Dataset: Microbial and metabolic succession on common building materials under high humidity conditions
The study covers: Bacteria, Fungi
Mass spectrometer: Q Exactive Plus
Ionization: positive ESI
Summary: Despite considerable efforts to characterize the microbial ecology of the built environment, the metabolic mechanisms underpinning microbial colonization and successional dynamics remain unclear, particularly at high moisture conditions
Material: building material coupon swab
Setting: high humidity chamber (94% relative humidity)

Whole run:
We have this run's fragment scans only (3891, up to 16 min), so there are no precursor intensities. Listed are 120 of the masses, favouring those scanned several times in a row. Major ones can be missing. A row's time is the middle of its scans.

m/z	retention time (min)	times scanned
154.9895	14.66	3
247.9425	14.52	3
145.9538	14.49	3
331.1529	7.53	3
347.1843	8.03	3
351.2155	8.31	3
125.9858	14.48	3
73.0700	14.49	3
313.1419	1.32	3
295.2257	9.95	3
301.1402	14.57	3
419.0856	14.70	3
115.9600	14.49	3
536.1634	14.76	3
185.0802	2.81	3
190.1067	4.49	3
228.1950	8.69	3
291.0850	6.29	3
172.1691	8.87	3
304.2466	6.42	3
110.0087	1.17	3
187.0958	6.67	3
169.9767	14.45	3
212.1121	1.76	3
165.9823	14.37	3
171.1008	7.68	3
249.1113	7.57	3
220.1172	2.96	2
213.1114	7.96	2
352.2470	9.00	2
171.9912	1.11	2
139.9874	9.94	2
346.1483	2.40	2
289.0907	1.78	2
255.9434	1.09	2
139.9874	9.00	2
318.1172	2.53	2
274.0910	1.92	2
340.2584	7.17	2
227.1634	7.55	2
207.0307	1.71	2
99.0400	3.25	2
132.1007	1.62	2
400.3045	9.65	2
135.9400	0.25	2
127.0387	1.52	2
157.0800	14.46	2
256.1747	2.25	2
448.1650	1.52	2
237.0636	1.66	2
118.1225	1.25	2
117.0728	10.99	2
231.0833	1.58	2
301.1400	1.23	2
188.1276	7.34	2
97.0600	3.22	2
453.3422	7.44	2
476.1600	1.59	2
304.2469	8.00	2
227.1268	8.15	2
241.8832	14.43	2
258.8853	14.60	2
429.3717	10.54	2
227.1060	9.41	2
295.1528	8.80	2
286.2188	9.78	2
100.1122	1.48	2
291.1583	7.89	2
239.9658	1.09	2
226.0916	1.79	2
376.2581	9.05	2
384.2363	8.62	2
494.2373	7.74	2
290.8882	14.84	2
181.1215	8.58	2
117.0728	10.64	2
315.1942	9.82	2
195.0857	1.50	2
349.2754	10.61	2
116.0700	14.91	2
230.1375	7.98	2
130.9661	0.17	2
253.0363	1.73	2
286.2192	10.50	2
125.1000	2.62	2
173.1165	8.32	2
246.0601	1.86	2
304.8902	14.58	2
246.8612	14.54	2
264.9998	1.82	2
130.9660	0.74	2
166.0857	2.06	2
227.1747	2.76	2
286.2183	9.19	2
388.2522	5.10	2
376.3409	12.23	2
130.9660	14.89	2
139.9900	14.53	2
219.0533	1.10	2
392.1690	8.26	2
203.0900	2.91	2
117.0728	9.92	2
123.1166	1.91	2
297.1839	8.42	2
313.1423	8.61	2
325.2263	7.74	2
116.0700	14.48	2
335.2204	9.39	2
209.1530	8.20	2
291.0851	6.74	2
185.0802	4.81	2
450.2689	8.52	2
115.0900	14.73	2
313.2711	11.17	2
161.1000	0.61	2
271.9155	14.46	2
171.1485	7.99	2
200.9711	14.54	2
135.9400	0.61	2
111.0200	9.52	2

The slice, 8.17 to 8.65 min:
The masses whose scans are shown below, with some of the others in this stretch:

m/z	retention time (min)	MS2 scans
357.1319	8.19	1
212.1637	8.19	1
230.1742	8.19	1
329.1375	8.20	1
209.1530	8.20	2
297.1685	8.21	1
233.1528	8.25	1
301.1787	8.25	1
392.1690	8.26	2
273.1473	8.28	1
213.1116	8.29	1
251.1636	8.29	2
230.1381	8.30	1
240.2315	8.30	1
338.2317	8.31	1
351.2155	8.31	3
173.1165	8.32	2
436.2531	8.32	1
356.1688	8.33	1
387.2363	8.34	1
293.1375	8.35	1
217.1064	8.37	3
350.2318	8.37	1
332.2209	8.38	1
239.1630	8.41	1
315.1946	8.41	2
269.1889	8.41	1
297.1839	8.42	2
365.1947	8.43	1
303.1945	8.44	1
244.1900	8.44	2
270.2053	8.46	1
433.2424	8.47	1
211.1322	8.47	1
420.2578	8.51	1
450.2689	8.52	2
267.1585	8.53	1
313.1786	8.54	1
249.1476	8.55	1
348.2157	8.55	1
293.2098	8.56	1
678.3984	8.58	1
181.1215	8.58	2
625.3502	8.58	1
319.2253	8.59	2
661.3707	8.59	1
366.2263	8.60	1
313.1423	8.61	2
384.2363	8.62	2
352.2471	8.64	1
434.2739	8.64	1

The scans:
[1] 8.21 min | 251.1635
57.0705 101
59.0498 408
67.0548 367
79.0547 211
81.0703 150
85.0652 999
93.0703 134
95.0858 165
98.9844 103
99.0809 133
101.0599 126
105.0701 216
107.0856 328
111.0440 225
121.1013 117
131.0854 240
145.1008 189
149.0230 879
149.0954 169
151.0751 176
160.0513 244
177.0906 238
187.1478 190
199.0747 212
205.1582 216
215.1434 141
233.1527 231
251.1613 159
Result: Ion formula C15H23O3+; adduct and structure open.
Annotated peaks:
57.0705 C4H9+
59.0498 C3H7O+
67.0548 C5H7+
79.0547 C6H7+
81.0703 C6H9+
85.0652 C5H9O+
93.0703 C7H9+
95.0858 C7H11+
99.0809 C6H11O+
101.0599 C5H9O2+
105.0701 C8H9+
107.0856 C8H11+
111.0440 C6H7O2+
121.1013 C9H13+
131.0854 C10H11+
145.1008 C11H13+
149.0954 C10H13O+
151.0751 C9H11O2+
177.0906 C11H13O2+
187.1478 C14H19+
205.1582 C14H21O+
215.1434 C15H19O+
233.1527 C15H21O2+
251.1613 C15H23O3+ (precursor)

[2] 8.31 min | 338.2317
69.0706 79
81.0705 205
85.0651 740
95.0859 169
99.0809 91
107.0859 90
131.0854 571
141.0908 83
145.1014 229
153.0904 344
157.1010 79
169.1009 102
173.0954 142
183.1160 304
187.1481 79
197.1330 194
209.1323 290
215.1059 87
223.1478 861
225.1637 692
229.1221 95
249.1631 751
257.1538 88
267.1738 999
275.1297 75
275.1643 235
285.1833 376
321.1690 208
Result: Ion C19H32NO4+, likely [M+NH4]+ of C19H28O4; structure open.
Annotated peaks:
69.0706 C5H9+
81.0705 C6H9+
85.0651 C5H9O+
95.0859 C7H11+
99.0809 C6H11O+
107.0859 C8H11+
131.0854 C10H11+
141.0908 C8H13O2+
145.1014 C11H13+
153.0904 C9H13O2+
157.1010 C12H13+
169.1009 C13H13+
173.0954 C12H13O+
183.1160 C14H15+
187.1481 C14H19+
209.1323 C16H17+
223.1478 C17H19+
225.1637 C17H21+
249.1631 C19H21+
257.1538 C17H21O2+
267.1738 C19H23O+
275.1643 C17H23O3+
285.1833 C19H25O2+
Chance of each structure for C19H28O4 [M+NH4]+:
0.08 Monacolin J, CC1C=C2C=CC(C)C(CCC3CC(O)CC(=O)O3)C2C(O)C1
0.07 CC12CCC(O)CC1=CC(O)C1C2CCC2(C)C(=O)CC(O)C12
0.06 CC12CC(O)C3C(C(O)C=C4CC(O)CCC43C)C1CCC2=O
0.79 not listed

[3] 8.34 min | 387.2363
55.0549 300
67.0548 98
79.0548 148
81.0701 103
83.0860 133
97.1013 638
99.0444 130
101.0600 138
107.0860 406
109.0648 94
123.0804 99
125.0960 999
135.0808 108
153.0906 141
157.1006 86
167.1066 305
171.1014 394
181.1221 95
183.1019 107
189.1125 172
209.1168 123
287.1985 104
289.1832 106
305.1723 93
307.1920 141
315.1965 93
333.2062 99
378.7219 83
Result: Ion formula C20H35O7+; adduct and structure open.
Annotated peaks:
55.0549 C4H7+
67.0548 C5H7+
79.0548 C6H7+
81.0701 C6H9+
83.0860 C6H11+
97.1013 C7H13+
99.0444 C5H7O2+
101.0600 C5H9O2+
107.0860 C8H11+
109.0648 C7H9O+
123.0804 C8H11O+
125.0960 C8H13O+
135.0808 C9H11O+
153.0906 C9H13O2+
157.1006 C12H13+
167.1066 C10H15O2+
171.1014 C9H15O3+
181.1221 C11H17O2+
183.1019 C10H15O3+
189.1125 C9H17O4+
209.1168 C12H17O3+
315.1965 C20H27O3+
333.2062 C20H29O4+

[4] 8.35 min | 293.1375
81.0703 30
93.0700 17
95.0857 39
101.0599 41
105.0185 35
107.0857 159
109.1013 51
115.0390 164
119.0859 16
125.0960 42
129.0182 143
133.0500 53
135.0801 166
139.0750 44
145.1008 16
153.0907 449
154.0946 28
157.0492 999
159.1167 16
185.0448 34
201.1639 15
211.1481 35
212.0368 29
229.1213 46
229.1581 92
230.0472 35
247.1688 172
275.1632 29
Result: Ion formula C16H21O5+; adduct and structure open.
Annotated peaks:
101.0599 C5H9O2+
107.0857 C8H11+
109.1013 C8H13+
115.0390 C5H7O3+
125.0960 C8H13O+
129.0182 C5H5O4+
133.0500 C5H9O4+
135.0801 C9H11O+
139.0750 C8H11O2+
153.0907 C9H13O2+
157.0492 C7H9O4+
229.1213 C15H17O2+

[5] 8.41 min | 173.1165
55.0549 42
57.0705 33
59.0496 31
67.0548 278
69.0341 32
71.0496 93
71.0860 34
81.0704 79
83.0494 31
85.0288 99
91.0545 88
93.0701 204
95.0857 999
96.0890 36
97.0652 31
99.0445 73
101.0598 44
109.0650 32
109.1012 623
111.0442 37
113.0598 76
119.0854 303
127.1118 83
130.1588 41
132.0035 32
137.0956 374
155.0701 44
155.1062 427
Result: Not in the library, but it fragments like gamma-Decalactone (CCCCCCC1CCC(=O)O1) offset by +1.9793 = +O -CH2. So [M+H]+ of C9H16O3. The link is tentative.
Annotated peaks:
55.0549 C4H7+
57.0705 C4H9+
59.0496 C3H7O+
67.0548 C5H7+
69.0341 C4H5O+
71.0496 C4H7O+
71.0860 C5H11+
81.0704 C6H9+
83.0494 C5H7O+
85.0288 C4H5O2+
91.0545 C7H7+
93.0701 C7H9+
95.0857 C7H11+
97.0652 C6H9O+
99.0445 C5H7O2+
101.0598 C5H9O2+
109.0650 C7H9O+
109.1012 C8H13+
111.0442 C6H7O2+
113.0598 C6H9O2+
119.0854 C9H11+
137.0956 C9H13O+
155.1062 C9H15O2+

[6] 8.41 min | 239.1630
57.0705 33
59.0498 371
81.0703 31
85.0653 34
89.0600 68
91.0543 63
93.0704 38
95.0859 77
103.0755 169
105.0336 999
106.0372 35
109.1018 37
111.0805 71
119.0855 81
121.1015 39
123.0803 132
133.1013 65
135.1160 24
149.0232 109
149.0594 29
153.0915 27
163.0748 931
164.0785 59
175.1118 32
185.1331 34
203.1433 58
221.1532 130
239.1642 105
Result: Ion C14H23O3+, likely [M+H]+ of C14H22O3; structure open.
Annotated peaks:
59.0498 C3H7O+
91.0543 C7H7+
95.0859 C7H11+
103.0755 C5H11O2+
105.0336 C7H5O+
111.0805 C7H11O+
119.0855 C9H11+
123.0803 C8H11O+
133.1013 C10H13+
203.1433 C14H19O+
221.1532 C14H21O2+
239.1642 C14H23O3+ (precursor)

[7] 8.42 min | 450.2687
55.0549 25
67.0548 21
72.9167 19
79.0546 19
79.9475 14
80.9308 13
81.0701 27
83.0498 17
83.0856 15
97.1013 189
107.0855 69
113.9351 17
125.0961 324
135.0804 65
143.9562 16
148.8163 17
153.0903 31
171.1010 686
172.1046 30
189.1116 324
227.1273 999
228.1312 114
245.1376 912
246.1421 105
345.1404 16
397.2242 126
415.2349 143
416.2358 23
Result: Ion formula probably C21H40NO9+.
Annotated peaks:
97.1013 C7H13+
107.0855 C8H11+
125.0961 C8H13O+
135.0804 C9H11O+
171.1010 C9H15O3+
189.1116 C9H17O4+
227.1273 C12H19O4+
245.1376 C12H21O5+

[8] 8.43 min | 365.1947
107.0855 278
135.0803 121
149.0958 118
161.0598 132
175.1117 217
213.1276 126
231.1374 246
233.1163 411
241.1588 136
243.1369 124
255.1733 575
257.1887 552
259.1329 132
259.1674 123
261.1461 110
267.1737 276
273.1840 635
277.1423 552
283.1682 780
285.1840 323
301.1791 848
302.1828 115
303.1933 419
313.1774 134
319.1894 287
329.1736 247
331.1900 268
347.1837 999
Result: Ion C20H29O6+, likely [M+H]+ of C20H28O6; structure open.
Annotated peaks:
107.0855 C8H11+
135.0803 C9H11O+
149.0958 C10H13O+
161.0598 C10H9O2+
175.1117 C12H15O+
213.1276 C15H17O+
231.1374 C15H19O2+
233.1163 C14H17O3+
241.1588 C17H21O+
243.1369 C16H19O2+
255.1733 C18H23O+
257.1887 C18H25O+
259.1329 C16H19O3+
267.1737 C19H23O+
273.1840 C18H25O2+
277.1423 C16H21O4+
283.1682 C19H23O2+
285.1840 C19H25O2+
301.1791 C19H25O3+
319.1894 C19H27O4+
329.1736 C20H25O4+
347.1837 C20H27O5+

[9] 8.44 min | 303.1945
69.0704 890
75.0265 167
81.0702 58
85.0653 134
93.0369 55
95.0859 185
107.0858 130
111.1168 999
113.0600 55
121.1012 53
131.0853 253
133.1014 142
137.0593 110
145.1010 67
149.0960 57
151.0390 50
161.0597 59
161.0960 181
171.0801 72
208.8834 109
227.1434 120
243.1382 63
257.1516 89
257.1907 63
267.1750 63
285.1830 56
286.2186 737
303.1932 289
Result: Ion formula C19H27O3+; adduct and structure open.
Annotated peaks:
69.0704 C5H9+
81.0702 C6H9+
85.0653 C5H9O+
95.0859 C7H11+
107.0858 C8H11+
111.1168 C8H15+
113.0600 C6H9O2+
121.1012 C9H13+
131.0853 C10H11+
133.1014 C10H13+
137.0593 C8H9O2+
145.1010 C11H13+
149.0960 C10H13O+
151.0390 C8H7O3+
161.0597 C10H9O2+
161.0960 C11H13O+
171.0801 C12H11O+
227.1434 C16H19O+
243.1382 C16H19O2+
257.1907 C18H25O+
267.1750 C19H23O+
285.1830 C19H25O2+
303.1932 C19H27O3+ (precursor)

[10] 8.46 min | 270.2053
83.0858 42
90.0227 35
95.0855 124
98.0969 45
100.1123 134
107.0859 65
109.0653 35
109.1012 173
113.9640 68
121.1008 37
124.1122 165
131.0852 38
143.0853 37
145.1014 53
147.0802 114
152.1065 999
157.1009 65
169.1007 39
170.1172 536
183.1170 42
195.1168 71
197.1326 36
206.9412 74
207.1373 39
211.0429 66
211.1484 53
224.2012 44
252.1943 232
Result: Ion C15H28NO3+, likely [M+H]+ of C15H27NO3; structure open.
Annotated peaks:
83.0858 C6H11+
95.0855 C7H11+
98.0969 C6H12N+
100.1123 C6H14N+
107.0859 C8H11+
109.1012 C8H13+
124.1122 C8H14N+
145.1014 C11H13+
147.0802 C10H11O+
152.1065 C9H14NO+
157.1009 C12H13+
170.1172 C9H16NO2+
224.2012 C14H26NO+
252.1943 C15H26NO2+

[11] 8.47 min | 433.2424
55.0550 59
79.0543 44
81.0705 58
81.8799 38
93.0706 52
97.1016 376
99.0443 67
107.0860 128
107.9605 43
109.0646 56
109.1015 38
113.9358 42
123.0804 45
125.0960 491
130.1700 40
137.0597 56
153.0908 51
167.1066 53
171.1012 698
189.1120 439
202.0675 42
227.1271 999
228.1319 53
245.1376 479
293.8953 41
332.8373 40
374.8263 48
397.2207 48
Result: Ion formula probably C21H37O9+.
Annotated peaks:
55.0550 C4H7+
79.0543 C6H7+
81.0705 C6H9+
93.0706 C7H9+
97.1016 C7H13+
99.0443 C5H7O2+
107.0860 C8H11+
109.0646 C7H9O+
123.0804 C8H11O+
125.0960 C8H13O+
137.0597 C8H9O2+
153.0908 C9H13O2+
167.1066 C10H15O2+
171.1012 C9H15O3+
189.1120 C9H17O4+
227.1271 C12H19O4+
245.1376 C12H21O5+
397.2207 C21H33O7+

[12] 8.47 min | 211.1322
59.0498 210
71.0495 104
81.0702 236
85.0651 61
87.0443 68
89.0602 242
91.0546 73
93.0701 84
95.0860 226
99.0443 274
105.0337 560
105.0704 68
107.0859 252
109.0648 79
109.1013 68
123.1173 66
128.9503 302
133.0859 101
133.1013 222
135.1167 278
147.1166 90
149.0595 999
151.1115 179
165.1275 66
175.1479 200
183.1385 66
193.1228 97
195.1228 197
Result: Ion C12H19O3+, likely [M+H]+ of C12H18O3; structure open.
Annotated peaks:
59.0498 C3H7O+
71.0495 C4H7O+
81.0702 C6H9+
85.0651 C5H9O+
87.0443 C4H7O2+
91.0546 C7H7+
93.0701 C7H9+
95.0860 C7H11+
99.0443 C5H7O2+
105.0337 C7H5O+
105.0704 C8H9+
107.0859 C8H11+
109.0648 C7H9O+
109.1013 C8H13+
123.1173 C9H15+
133.1013 C10H13+
135.1167 C10H15+
147.1166 C11H15+
149.0595 C9H9O2+
151.1115 C10H15O+
165.1275 C11H17O+
183.1385 C11H19O2+
193.1228 C12H17O2+

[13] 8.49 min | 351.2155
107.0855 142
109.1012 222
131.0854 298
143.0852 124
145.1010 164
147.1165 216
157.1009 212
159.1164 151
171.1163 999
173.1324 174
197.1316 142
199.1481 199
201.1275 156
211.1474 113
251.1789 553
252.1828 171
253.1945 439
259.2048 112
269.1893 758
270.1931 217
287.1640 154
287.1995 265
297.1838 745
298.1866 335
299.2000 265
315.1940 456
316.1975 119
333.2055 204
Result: Ion formula C20H31O5+; adduct and structure open.
Annotated peaks:
107.0855 C8H11+
109.1012 C8H13+
131.0854 C10H11+
143.0852 C11H11+
145.1010 C11H13+
147.1165 C11H15+
157.1009 C12H13+
159.1164 C12H15+
171.1163 C13H15+
173.1324 C13H17+
199.1481 C15H19+
201.1275 C14H17O+
251.1789 C19H23+
253.1945 C19H25+
259.2048 C18H27O+
269.1893 C19H25O+
287.1640 C18H23O3+
287.1995 C19H27O2+
297.1838 C20H25O2+
315.1940 C20H27O3+
333.2055 C20H29O4+

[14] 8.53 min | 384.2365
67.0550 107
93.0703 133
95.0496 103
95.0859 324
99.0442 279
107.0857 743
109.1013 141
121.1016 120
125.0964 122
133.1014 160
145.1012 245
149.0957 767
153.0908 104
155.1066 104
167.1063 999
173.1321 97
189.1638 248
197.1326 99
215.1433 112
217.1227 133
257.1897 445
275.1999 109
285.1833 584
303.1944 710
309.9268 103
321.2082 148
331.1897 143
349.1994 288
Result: Ion C20H34NO6+, likely [M+NH4]+ of C20H30O6; structure open.
Annotated peaks:
67.0550 C5H7+
93.0703 C7H9+
95.0496 C6H7O+
95.0859 C7H11+
99.0442 C5H7O2+
107.0857 C8H11+
109.1013 C8H13+
121.1016 C9H13+
125.0964 C8H13O+
133.1014 C10H13+
145.1012 C11H13+
149.0957 C10H13O+
153.0908 C9H13O2+
155.1066 C9H15O2+
167.1063 C10H15O2+
173.1321 C13H17+
189.1638 C14H21+
197.1326 C15H17+
257.1897 C18H25O+
275.1999 C18H27O2+
285.1833 C19H25O2+
303.1944 C19H27O3+
331.1897 C20H27O4+
349.1994 C20H29O5+

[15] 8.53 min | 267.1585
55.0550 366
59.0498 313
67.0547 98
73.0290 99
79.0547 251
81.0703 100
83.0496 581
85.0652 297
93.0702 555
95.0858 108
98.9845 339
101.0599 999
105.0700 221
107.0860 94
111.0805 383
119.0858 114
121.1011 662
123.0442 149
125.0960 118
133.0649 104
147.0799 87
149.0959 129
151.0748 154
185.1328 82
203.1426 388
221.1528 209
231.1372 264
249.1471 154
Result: Ion formula C15H23O4+; adduct and structure open.
Annotated peaks:
55.0550 C4H7+
59.0498 C3H7O+
67.0547 C5H7+
73.0290 C3H5O2+
79.0547 C6H7+
81.0703 C6H9+
83.0496 C5H7O+
85.0652 C5H9O+
93.0702 C7H9+
95.0858 C7H11+
101.0599 C5H9O2+
105.0700 C8H9+
107.0860 C8H11+
111.0805 C7H11O+
119.0858 C9H11+
121.1011 C9H13+
123.0442 C7H7O2+
125.0960 C8H13O+
133.0649 C9H9O+
147.0799 C10H11O+
149.0959 C10H13O+
151.0748 C9H11O2+
185.1328 C14H17+
203.1426 C14H19O+
221.1528 C14H21O2+
231.1372 C15H19O2+
249.1471 C15H21O3+

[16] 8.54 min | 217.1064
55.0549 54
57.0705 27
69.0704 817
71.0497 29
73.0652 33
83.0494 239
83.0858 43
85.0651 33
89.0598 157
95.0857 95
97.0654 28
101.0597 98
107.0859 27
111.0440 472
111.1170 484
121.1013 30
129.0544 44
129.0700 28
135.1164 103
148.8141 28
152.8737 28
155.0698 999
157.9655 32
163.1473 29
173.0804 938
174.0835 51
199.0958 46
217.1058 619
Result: Ion formula C10H17O5+; adduct and structure open.
Annotated peaks:
55.0549 C4H7+
69.0704 C5H9+
83.0494 C5H7O+
83.0858 C6H11+
89.0598 C4H9O2+
95.0857 C7H11+
101.0597 C5H9O2+
111.0440 C6H7O2+
111.1170 C8H15+
129.0544 C6H9O3+
155.0698 C8H11O3+
173.0804 C8H13O4+
199.0958 C10H15O4+
217.1058 C10H17O5+ (precursor)

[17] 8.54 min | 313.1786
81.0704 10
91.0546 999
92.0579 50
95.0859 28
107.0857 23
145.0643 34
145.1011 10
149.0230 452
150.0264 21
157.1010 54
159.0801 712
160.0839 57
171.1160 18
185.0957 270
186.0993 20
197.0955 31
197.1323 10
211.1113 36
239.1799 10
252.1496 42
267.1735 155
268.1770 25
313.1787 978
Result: Ion formula C20H25O3+; adduct and structure open.
Annotated peaks:
91.0546 C7H7+
149.0230 C8H5O3+
157.1010 C12H13+
159.0801 C11H11O+
185.0957 C13H13O+
267.1735 C19H23O+
313.1787 C20H25O3+ (precursor)

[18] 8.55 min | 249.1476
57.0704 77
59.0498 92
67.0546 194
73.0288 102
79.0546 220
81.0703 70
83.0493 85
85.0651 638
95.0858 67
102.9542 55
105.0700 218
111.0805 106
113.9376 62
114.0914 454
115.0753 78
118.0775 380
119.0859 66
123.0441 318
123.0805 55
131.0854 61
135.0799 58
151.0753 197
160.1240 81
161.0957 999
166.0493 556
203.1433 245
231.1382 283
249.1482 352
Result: Ion formula C15H21O3+; adduct and structure open.
Annotated peaks:
57.0704 C4H9+
59.0498 C3H7O+
67.0546 C5H7+
73.0288 C3H5O2+
79.0546 C6H7+
81.0703 C6H9+
83.0493 C5H7O+
85.0651 C5H9O+
95.0858 C7H11+
105.0700 C8H9+
111.0805 C7H11O+
115.0753 C6H11O2+
118.0775 C9H10+•
119.0859 C9H11+
123.0441 C7H7O2+
123.0805 C8H11O+
131.0854 C10H11+
135.0799 C9H11O+
151.0753 C9H11O2+
161.0957 C11H13O+
203.1433 C14H19O+
231.1382 C15H19O2+
249.1482 C15H21O3+ (precursor)

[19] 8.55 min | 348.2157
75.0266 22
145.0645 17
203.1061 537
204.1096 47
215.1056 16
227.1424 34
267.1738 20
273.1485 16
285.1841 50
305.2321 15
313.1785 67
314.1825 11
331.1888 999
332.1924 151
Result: Ion C20H30NO4+, likely [M+NH4]+ of C20H26O4; structure open.
Annotated peaks:
203.1061 C13H15O2+
285.1841 C19H25O2+
313.1785 C20H25O3+
331.1888 C20H27O4+
Chance of each structure for C20H26O4 [M+NH4]+:
0.17 15-Hydroxy-7-oxodehydroabietic acid, CC(C)(O)c1ccc2c(c1)C(=O)CC1C(C)(C(=O)O)CCCC21C
0.83 not listed

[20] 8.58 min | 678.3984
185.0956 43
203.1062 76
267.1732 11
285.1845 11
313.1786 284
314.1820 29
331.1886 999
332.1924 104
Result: Elutes with scan 19, and together they fit one molecule, C20H26O4, as [M+NH4]+ there and [2M+NH4]+ here. Tentatively 15-Hydroxy-7-oxodehydroabietic acid, CC(C)(O)c1ccc2c(c1)C(=O)CC1C(C)(C(=O)O)CCCC21C or a related isomer (C20H26O4, [2M+NH4]+). Class: Prenol lipids. This ion alone may not settle the call.
Annotated peaks:
185.0956 C13H13O+
203.1062 C13H15O2+
313.1786 C20H25O3+
331.1886 C20H27O4+

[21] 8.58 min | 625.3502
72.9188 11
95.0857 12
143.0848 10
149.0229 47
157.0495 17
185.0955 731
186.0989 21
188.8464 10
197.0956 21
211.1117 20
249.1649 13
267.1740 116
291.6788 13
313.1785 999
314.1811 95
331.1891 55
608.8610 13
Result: Ion formula C40H49O6+; adduct and structure open.
Annotated peaks:
149.0229 C8H5O3+
185.0955 C13H13O+
267.1740 C19H23O+
313.1785 C20H25O3+
331.1891 C20H27O4+

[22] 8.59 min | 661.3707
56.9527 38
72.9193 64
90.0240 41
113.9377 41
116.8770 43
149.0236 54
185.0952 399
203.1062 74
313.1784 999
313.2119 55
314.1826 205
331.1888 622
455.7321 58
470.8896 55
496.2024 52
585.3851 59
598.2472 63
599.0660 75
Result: Comes out with scan 20, and the two masses fit one molecule, C20H26O4, as [2M+NH4]+ there and [2M+H]+ here. That would make the ion C40H53O8+.
Annotated peaks:
149.0236 C8H5O3+
185.0952 C13H13O+
203.1062 C13H15O2+
313.1784 C20H25O3+
331.1888 C20H27O4+

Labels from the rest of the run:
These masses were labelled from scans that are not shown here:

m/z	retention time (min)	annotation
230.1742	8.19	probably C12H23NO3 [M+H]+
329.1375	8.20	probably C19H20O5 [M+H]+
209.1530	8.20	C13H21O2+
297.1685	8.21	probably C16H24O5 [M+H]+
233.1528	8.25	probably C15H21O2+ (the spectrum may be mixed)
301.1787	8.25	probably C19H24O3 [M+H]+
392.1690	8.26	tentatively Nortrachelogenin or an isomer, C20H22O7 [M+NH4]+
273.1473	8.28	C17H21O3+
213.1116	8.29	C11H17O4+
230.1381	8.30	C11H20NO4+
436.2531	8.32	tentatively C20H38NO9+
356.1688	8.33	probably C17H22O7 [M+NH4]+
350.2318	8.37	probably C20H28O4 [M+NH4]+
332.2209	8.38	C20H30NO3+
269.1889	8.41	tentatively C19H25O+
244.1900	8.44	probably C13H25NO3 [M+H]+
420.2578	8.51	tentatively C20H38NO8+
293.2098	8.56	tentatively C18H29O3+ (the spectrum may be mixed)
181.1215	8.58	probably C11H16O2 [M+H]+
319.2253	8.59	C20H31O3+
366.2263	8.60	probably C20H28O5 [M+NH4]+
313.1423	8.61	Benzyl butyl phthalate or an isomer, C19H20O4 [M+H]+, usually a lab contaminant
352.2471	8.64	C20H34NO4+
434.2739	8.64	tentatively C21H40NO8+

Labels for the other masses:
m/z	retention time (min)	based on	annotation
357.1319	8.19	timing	probably [M+H-H2O]+ of the molecule that gives 392.1690 (tentatively Nortrachelogenin or an isomer)
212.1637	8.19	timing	probably [M+H-H2O]+ of the molecule that gives 230.1742 (C12H23NO3)
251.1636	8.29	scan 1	C15H23O3+
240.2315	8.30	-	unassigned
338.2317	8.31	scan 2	probably C19H28O4 [M+NH4]+
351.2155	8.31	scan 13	C20H31O5+
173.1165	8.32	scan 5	probably C9H16O3 [M+H]+
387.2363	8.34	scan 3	C20H35O7+
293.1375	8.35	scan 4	C16H21O5+
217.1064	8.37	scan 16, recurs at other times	C10H17O5+ (perhaps background, or a peak's tail)
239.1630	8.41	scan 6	probably C14H22O3 [M+H]+
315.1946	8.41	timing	probably [M+H-H2O]+ of the molecule that gives 350.2318 (C20H28O4)
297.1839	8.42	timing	probably [M+H-2H2O]+ of the molecule that gives 350.2318 (C20H28O4)
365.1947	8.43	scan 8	probably C20H28O6 [M+H]+
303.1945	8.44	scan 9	C19H27O3+
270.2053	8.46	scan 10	probably C15H27NO3 [M+H]+
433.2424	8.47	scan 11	tentatively C21H37O9+
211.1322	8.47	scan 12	probably C12H18O3 [M+H]+
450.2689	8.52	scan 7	tentatively C21H40NO9+
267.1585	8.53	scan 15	C15H23O4+
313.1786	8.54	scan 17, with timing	probably [M+H-H2O]+ of the molecule that gives 678.3984 (tentatively 15-Hydroxy-7-oxodehydroabietic acid or an isomer)
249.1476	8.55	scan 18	C15H21O3+
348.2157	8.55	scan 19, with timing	probably [M+NH4]+ of the molecule that gives 678.3984 (tentatively 15-Hydroxy-7-oxodehydroabietic acid or an isomer)
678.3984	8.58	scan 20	tentatively 15-Hydroxy-7-oxodehydroabietic acid or an isomer, C20H26O4 [2M+NH4]+
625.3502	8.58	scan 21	C40H49O6+
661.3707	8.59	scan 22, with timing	probably [2M+H]+ of the molecule that gives 678.3984 (tentatively 15-Hydroxy-7-oxodehydroabietic acid or an isomer)
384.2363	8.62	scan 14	probably C20H30O6 [M+NH4]+

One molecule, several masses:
- At 8.19 min, 2 masses probably come from one molecule, C12H23NO3: 230.1742 [M+H]+ and 212.1637 [M+H-H2O]+.
- At 8.26 min, 2 masses probably come from one molecule, tentatively Nortrachelogenin or an isomer (C20H22O7): 392.1690 [M+NH4]+ and 357.1319 [M+H-H2O]+.
- At 8.37 min, 3 masses probably come from one molecule, C20H28O4: 350.2318 [M+NH4]+, 315.1946 [M+H-H2O]+ and 297.1839 [M+H-2H2O]+.
- At 8.58 min, 4 masses probably come from one molecule, tentatively 15-Hydroxy-7-oxodehydroabietic acid or an isomer (C20H26O4): 678.3984 [2M+NH4]+, 348.2157 [M+NH4]+, 313.1786 [M+H-H2O]+ and 661.3707 [2M+H]+.